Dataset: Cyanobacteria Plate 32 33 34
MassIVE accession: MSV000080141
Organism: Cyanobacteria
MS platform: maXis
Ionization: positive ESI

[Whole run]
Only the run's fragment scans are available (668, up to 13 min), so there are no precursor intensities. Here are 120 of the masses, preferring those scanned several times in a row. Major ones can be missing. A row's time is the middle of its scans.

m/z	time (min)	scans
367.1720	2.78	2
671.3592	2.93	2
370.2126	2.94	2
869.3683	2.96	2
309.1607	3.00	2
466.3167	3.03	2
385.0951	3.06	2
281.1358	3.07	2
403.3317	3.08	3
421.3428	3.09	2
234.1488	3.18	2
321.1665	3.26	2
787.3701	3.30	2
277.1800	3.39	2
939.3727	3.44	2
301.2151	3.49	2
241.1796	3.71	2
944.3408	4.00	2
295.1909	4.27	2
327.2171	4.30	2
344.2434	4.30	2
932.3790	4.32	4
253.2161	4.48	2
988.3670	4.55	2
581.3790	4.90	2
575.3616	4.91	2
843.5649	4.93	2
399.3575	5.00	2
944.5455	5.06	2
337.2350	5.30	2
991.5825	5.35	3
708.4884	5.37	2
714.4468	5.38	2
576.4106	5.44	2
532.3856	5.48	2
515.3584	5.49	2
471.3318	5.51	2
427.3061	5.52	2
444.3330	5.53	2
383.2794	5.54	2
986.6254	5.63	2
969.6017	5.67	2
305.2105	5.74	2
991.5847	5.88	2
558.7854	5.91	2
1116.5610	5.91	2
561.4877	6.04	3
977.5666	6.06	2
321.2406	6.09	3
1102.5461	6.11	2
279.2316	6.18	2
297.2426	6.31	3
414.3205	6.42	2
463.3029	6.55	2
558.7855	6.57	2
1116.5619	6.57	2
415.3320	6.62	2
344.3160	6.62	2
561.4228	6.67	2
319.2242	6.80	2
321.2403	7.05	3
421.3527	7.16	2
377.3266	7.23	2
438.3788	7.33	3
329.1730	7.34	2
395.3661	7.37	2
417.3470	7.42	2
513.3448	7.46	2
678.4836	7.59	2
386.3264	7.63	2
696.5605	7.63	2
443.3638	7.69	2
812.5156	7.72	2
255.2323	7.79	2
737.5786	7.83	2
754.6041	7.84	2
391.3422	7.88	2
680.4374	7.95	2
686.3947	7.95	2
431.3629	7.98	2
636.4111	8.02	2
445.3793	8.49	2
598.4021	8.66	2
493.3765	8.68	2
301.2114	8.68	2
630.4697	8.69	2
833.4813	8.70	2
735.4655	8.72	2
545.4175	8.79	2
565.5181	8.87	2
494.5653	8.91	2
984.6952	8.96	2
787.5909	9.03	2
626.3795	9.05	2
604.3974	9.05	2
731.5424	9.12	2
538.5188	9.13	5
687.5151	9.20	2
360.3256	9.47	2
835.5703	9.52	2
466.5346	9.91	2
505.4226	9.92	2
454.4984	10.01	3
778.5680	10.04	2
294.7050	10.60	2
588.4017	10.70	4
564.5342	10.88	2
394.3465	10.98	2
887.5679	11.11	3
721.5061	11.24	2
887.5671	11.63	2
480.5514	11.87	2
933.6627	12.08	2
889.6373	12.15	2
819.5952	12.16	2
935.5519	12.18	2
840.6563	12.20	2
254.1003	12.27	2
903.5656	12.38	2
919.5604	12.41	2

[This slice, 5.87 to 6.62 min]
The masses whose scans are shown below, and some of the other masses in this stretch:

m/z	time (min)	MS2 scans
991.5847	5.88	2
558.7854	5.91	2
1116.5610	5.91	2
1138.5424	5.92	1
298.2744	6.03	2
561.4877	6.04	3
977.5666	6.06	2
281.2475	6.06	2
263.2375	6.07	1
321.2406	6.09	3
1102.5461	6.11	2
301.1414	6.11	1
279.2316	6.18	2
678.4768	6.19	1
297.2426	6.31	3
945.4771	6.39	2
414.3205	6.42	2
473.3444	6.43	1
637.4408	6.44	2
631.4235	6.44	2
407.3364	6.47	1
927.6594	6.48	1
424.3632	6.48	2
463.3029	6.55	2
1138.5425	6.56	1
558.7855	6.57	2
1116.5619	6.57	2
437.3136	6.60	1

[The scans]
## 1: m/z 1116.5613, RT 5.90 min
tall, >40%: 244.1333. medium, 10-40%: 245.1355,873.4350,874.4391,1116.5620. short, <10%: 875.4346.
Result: Tentatively Grassypeptolide E, CCC1N=C(O)C2(C)CSC(=N2)C(Cc2ccccc2)N(C)C(=O)C2CCCN2C(=O)C(C(C)C)N(C)C(=O)C(Cc2ccccc2)OC(=O)C(C)C(C)N=C(O)C(C(C)O)N=C(O)C(CC(C)C)N(C)C(=O)C2CSC1=N2 or a related isomer (C57H81N9O10S2, [M+H]+). Estimated probability 0.56.

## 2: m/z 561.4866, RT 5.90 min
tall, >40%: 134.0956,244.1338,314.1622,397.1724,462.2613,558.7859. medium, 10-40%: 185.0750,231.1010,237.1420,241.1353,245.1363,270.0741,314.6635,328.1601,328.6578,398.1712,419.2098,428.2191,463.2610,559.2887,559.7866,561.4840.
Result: Tentative composition C36H65O4+. This scan alone may not settle the call. Much of the strong signal is not assigned to this ion.

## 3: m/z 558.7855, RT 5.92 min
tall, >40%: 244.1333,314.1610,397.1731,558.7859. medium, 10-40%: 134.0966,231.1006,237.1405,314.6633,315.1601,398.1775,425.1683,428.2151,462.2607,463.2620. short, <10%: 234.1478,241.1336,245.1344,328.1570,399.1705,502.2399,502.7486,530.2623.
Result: Fragments with one fitting formula: 134.0966 C9H12N+.

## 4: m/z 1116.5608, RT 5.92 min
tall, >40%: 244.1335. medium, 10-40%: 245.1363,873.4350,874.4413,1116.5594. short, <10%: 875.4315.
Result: Tentatively Grassypeptolide E, CCC1N=C(O)C2(C)CSC(=N2)C(Cc2ccccc2)N(C)C(=O)C2CCCN2C(=O)C(C(C)C)N(C)C(=O)C(Cc2ccccc2)OC(=O)C(C)C(C)N=C(O)C(C(C)O)N=C(O)C(CC(C)C)N(C)C(=O)C2CSC1=N2 or a related isomer (C57H81N9O10S2, [M+H]+). Estimated probability 0.57.

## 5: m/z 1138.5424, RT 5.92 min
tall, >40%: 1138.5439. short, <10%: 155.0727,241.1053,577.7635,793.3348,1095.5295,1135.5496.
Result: Elutes with scan 1, and the two masses fit one molecule, C57H81N9O10S2, as [M+H]+ there and [M+Na]+ here. Tentatively Grassypeptolide E, CCC1N=C(O)C2(C)CSC(=N2)C(Cc2ccccc2)N(C)C(=O)C2CCCN2C(=O)C(C(C)C)N(C)C(=O)C(Cc2ccccc2)OC(=O)C(C)C(C)N=C(O)C(C(C)O)N=C(O)C(CC(C)C)N(C)C(=O)C2CSC1=N2 or a related isomer (C57H81N9O10S2, [M+Na]+). Another ion of the same compound would help confirm this. Estimated probability 0.51.

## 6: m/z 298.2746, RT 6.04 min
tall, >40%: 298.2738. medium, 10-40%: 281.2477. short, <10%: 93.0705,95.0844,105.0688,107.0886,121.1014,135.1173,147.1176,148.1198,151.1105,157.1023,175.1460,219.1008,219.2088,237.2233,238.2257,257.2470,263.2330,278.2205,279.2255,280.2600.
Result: Composition C18H36NO2+; not identified further.

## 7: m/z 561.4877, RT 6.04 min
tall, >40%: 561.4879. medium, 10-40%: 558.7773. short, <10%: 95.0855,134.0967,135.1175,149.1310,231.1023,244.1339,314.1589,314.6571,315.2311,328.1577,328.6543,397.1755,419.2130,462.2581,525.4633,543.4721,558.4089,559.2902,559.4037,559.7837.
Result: Tentative composition C36H65O4+. This scan alone may not settle the call.

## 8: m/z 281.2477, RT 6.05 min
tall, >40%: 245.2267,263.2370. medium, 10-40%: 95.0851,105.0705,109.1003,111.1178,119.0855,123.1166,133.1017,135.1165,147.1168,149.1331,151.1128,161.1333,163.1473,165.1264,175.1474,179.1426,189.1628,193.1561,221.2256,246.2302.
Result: Ion C18H33O2+, likely [M+H]+ of C18H32O2; structure open. Estimated probability 0.81. Class: Fatty Acyls.
Fragment ions:
- 263.2370 C18H31O+ loss of H2O
- 245.2267 C18H29+ loss of 2 H2O
- 221.2256 C16H29+ loss of C2H4O2
- 179.1426 C12H19O+ loss of C6H14O
- 165.1264 C11H17O+ loss of C7H16O
- 163.1473 C12H19+ loss of C6H14O2
- 149.1331 C11H17+ loss of C7H16O2
- 147.1168 C11H15+
- 135.1165 C10H15+ loss of C8H18O2
- 133.1017 C10H13+
- 123.1166 C9H15+ loss of C9H18O2
- 119.0855 C9H11+
- 111.1178 C8H15+ loss of C10H18O2
- 109.1003 C8H13+ loss of C10H20O2
- 105.0705 C8H9+
- 95.0851 C7H11+ loss of C11H22O2

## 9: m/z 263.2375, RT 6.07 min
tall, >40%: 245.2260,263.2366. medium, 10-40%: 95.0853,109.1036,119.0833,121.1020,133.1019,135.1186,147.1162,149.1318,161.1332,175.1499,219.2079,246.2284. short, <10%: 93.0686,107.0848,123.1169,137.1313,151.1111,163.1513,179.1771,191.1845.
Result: Elutes with scan 8, and together they fit one molecule, C18H32O2, as [M+H]+ there and [M+H-H2O]+ here. That would make the ion C18H31O+.
Fragment ions:
- 263.2366 C18H31O+ precursor
- 245.2260 C18H29+ loss of H2O
- 161.1332 C12H17+ loss of C6H14O
- 151.1111 C10H15O+ loss of C8H16
- 149.1318 C11H17+ loss of C7H14O
- 147.1162 C11H15+ loss of C7H16O
- 137.1313 C10H17+ loss of C8H14O
- 133.1019 C10H13+ loss of C8H18O
- 123.1169 C9H15+ loss of C9H16O
- 121.1020 C9H13+ loss of C9H18O
- 107.0848 C8H11+ loss of C10H20O
- 95.0853 C7H11+ loss of C11H20O

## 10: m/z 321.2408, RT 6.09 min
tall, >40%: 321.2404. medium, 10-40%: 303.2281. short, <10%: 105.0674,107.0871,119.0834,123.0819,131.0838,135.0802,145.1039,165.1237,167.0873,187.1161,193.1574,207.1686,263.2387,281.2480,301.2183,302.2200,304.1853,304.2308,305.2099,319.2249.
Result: Tentative composition C18H34NaO3+. Estimated probability 0.55.
Fragment ions:
- 321.2404 C18H34NaO3+ precursor
- 305.2099 C17H30NaO3+ loss of CH4
- 303.2281 C18H32NaO2+ loss of H2O
- 281.2480 C18H33O2+ loss of HNaO
- 165.1237 C9H18NaO+ loss of C9H16O2
- 135.0802 C9H11O+

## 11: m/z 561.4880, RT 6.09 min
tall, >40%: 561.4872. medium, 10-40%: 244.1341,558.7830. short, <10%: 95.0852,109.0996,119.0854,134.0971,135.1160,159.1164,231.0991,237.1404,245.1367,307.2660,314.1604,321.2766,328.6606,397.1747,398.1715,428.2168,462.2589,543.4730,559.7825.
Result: Tentative composition C36H65O4+.

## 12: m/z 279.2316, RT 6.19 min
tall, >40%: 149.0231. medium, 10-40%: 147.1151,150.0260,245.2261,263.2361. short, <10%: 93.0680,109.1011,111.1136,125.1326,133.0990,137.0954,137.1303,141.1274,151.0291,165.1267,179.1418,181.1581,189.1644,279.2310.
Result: Tentative composition C18H31O2+. This scan alone may not settle the call. Much of the strong signal is not assigned to this ion.

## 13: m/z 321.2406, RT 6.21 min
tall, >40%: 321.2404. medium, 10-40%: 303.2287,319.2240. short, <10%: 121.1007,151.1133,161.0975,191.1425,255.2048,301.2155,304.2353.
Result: Tentative composition C20H33O3+. Another ion of the same compound would help confirm this.

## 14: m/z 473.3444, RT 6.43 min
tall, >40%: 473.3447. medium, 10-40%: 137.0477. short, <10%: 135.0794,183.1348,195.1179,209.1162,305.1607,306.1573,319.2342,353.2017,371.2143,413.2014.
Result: Composition C24H50NaO7+; not identified further. Another ion of the same compound would help confirm this.

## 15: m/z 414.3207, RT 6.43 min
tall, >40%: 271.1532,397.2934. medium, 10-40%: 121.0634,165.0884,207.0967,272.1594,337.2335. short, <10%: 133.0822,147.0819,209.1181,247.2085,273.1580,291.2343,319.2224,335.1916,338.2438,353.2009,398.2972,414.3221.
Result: Tentatively CCCCCCC(C)(C)c1ccc(OCCOCCOCCOCCO)cc1 or a related isomer (C23H40O5, [M+NH4]+). Estimated probability 0.50.
Chance of each structure for C23H40O5 [M+NH4]+:
- CCCCCCC(C)(C)c1ccc(OCCOCCOCCOCCO)cc1, p=41%
- something else, p=59%
Fragment ions:
- 414.3221 C23H44NO5+ precursor
- 397.2934 C23H41O5+ loss of NH3
- 271.1532 C14H23O5+ loss of C9H21N
- 209.1181 C12H17O3+

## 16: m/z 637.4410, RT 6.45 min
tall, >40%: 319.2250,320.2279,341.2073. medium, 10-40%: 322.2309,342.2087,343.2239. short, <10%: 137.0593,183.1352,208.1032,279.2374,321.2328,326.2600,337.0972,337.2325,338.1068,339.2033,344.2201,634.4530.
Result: Tentative composition C35H61N2O8+. This scan alone may not settle the call. Estimated probability 0.77.
Fragment ions:
- 344.2201 C21H30NO3+
- 343.2239 C17H31N2O5+
- 341.2073 C17H29N2O5+
- 337.2325 C15H33N2O6+
- 319.2250 C20H31O3+
- 137.0593 C8H9O2+

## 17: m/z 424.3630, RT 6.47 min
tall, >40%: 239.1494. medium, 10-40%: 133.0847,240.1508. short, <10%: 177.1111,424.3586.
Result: Likely Laureth-5, CCCCCCCCCCCCOCCOCCOCCOCCOCCO or a close isomer (C22H46O6, [M+NH4]+). Estimated probability 0.74. Class: Organooxygen compounds.
Chance of each structure for C22H46O6 [M+NH4]+:
- Laureth-5, CCCCCCCCCCCCOCCOCCOCCOCCOCCO, p=42%
- CCCCCCCCCCC(C)OCCOCCOCCOCCOCCO, p=19%
- something else, p=39%
Fragment ions:
- 424.3586 C22H50NO6+ precursor
- 239.1494 C10H23O6+ loss of C12H27N

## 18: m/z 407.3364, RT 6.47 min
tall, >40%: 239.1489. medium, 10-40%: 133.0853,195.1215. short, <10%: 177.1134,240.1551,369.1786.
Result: Comes out with scan 17, and together they fit one molecule, C22H46O6, as [M+NH4]+ there and [M+H]+ here. Tentatively Laureth-5, CCCCCCCCCCCCOCCOCCOCCOCCOCCO or a related isomer (C22H46O6, [M+H]+). Estimated probability 0.57. Class: Organooxygen compounds.
Chance of each structure for C22H46O6 [M+H]+:
- Laureth-5, CCCCCCCCCCCCOCCOCCOCCOCCOCCO, p=23%
- CCCCCCCCCCC(C)OCCOCCOCCOCCOCCO, p=22%
- something else, p=55%
Fragment ions:
- 239.1489 C10H23O6+ loss of C12H24
- 195.1215 C8H19O5+

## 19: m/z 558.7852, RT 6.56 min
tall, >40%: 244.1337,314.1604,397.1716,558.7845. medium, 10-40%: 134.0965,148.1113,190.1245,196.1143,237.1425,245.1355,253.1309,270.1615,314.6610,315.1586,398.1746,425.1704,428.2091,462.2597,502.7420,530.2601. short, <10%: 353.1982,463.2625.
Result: Fragments with one fitting formula: 148.1113 C10H14N+, 134.0965 C9H12N+.

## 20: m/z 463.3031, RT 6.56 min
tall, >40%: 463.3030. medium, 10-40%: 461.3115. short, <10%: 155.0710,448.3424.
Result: Tentative composition C25H44NaO6+. Another ion of the same compound would help confirm this.

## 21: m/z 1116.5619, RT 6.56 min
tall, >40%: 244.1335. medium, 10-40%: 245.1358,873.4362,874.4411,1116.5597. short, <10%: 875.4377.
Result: Tentatively Grassypeptolide E, CCC1N=C(O)C2(C)CSC(=N2)C(Cc2ccccc2)N(C)C(=O)C2CCCN2C(=O)C(C(C)C)N(C)C(=O)C(Cc2ccccc2)OC(=O)C(C)C(C)N=C(O)C(C(C)O)N=C(O)C(CC(C)C)N(C)C(=O)C2CSC1=N2 or a related isomer (C57H81N9O10S2, [M+H]+). Estimated probability 0.57.

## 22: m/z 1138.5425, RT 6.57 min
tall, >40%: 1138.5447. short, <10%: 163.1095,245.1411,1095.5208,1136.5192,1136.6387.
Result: Comes out with scan 21, and the two masses fit one molecule, C57H81N9O10S2, as [M+H]+ there and [M+Na]+ here. That would make the ion C57H81N9NaO10S2+.

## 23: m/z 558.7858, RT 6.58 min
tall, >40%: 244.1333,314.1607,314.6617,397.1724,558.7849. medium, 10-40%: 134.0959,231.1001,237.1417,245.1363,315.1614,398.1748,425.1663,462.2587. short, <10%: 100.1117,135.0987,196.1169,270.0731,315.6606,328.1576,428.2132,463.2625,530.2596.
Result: Fragments with one fitting formula: 134.0959 C9H12N+, 100.1117 C6H14N+.

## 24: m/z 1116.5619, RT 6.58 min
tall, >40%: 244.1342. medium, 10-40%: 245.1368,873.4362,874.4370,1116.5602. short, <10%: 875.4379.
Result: Tentatively Grassypeptolide E, CCC1N=C(O)C2(C)CSC(=N2)C(Cc2ccccc2)N(C)C(=O)C2CCCN2C(=O)C(C(C)C)N(C)C(=O)C(Cc2ccccc2)OC(=O)C(C)C(C)N=C(O)C(C(C)O)N=C(O)C(CC(C)C)N(C)C(=O)C2CSC1=N2 or a related isomer (C57H81N9O10S2, [M+H]+). Estimated probability 0.57.

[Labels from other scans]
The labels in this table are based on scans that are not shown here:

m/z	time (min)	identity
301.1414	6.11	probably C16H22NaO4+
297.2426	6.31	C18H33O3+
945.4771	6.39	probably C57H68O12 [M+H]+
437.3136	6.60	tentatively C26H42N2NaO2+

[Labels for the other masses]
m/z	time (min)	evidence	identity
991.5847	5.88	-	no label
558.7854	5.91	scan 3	no label
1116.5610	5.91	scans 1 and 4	tentatively Grassypeptolide E or an isomer, C57H81N9O10S2 [M+H]+
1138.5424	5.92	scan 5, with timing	probably [M+Na]+ of the molecule that gives 1116.5610 (tentatively Grassypeptolide E or an isomer)
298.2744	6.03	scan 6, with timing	probably [M+NH4]+ of the molecule that gives 281.2475 (C18H32O2)
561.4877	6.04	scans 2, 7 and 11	tentatively C36H65O4+ (the spectrum may be mixed)
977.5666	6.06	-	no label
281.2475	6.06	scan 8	probably C18H32O2 [M+H]+
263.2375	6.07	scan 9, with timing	probably [M+H-H2O]+ of the molecule that gives 281.2475 (C18H32O2)
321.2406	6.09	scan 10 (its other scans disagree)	tentatively C18H34NaO3+
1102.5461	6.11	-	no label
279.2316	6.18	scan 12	tentatively C18H31O2+ (the spectrum may be mixed)
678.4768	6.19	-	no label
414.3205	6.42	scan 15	tentatively CCCCCCC(C)(C)c1ccc(OCCOCCOCCOCCO)cc1 or an isomer, C23H40O5 [M+NH4]+, usually a lab contaminant
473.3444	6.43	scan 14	probably C24H50NaO7+
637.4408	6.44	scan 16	tentatively C35H61N2O8+
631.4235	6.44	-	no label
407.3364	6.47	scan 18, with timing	probably [M+H]+ of the molecule that gives 424.3632 (likely Laureth-5 or an isomer), usually a lab contaminant
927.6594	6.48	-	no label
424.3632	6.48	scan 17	likely Laureth-5 or an isomer, C22H46O6 [M+NH4]+, usually a lab contaminant
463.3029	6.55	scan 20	tentatively C25H44NaO6+
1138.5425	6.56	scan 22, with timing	probably [M+Na]+ of the molecule that gives 1116.5619 (tentatively Grassypeptolide E or an isomer)
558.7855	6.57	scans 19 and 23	no label
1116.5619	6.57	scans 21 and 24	tentatively Grassypeptolide E or an isomer, C57H81N9O10S2 [M+H]+

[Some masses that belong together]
- At 5.91 min, 2 masses probably come from one molecule, tentatively Grassypeptolide E or an isomer (C57H81N9O10S2): 1116.5610 [M+H]+ and 1138.5424 [M+Na]+.
- At 6.06 min, 3 masses probably come from one molecule, C18H32O2: 281.2475 [M+H]+, 298.2744 [M+NH4]+ and 263.2375 [M+H-H2O]+.
- At 6.48 min, 2 masses probably come from one molecule, likely Laureth-5 or an isomer (C22H46O6), usually a lab contaminant: 424.3632 [M+NH4]+ and 407.3364 [M+H]+.
- At 6.57 min, 2 masses probably come from one molecule, tentatively Grassypeptolide E or an isomer (C57H81N9O10S2): 1116.5619 [M+H]+ and 1138.5425 [M+Na]+.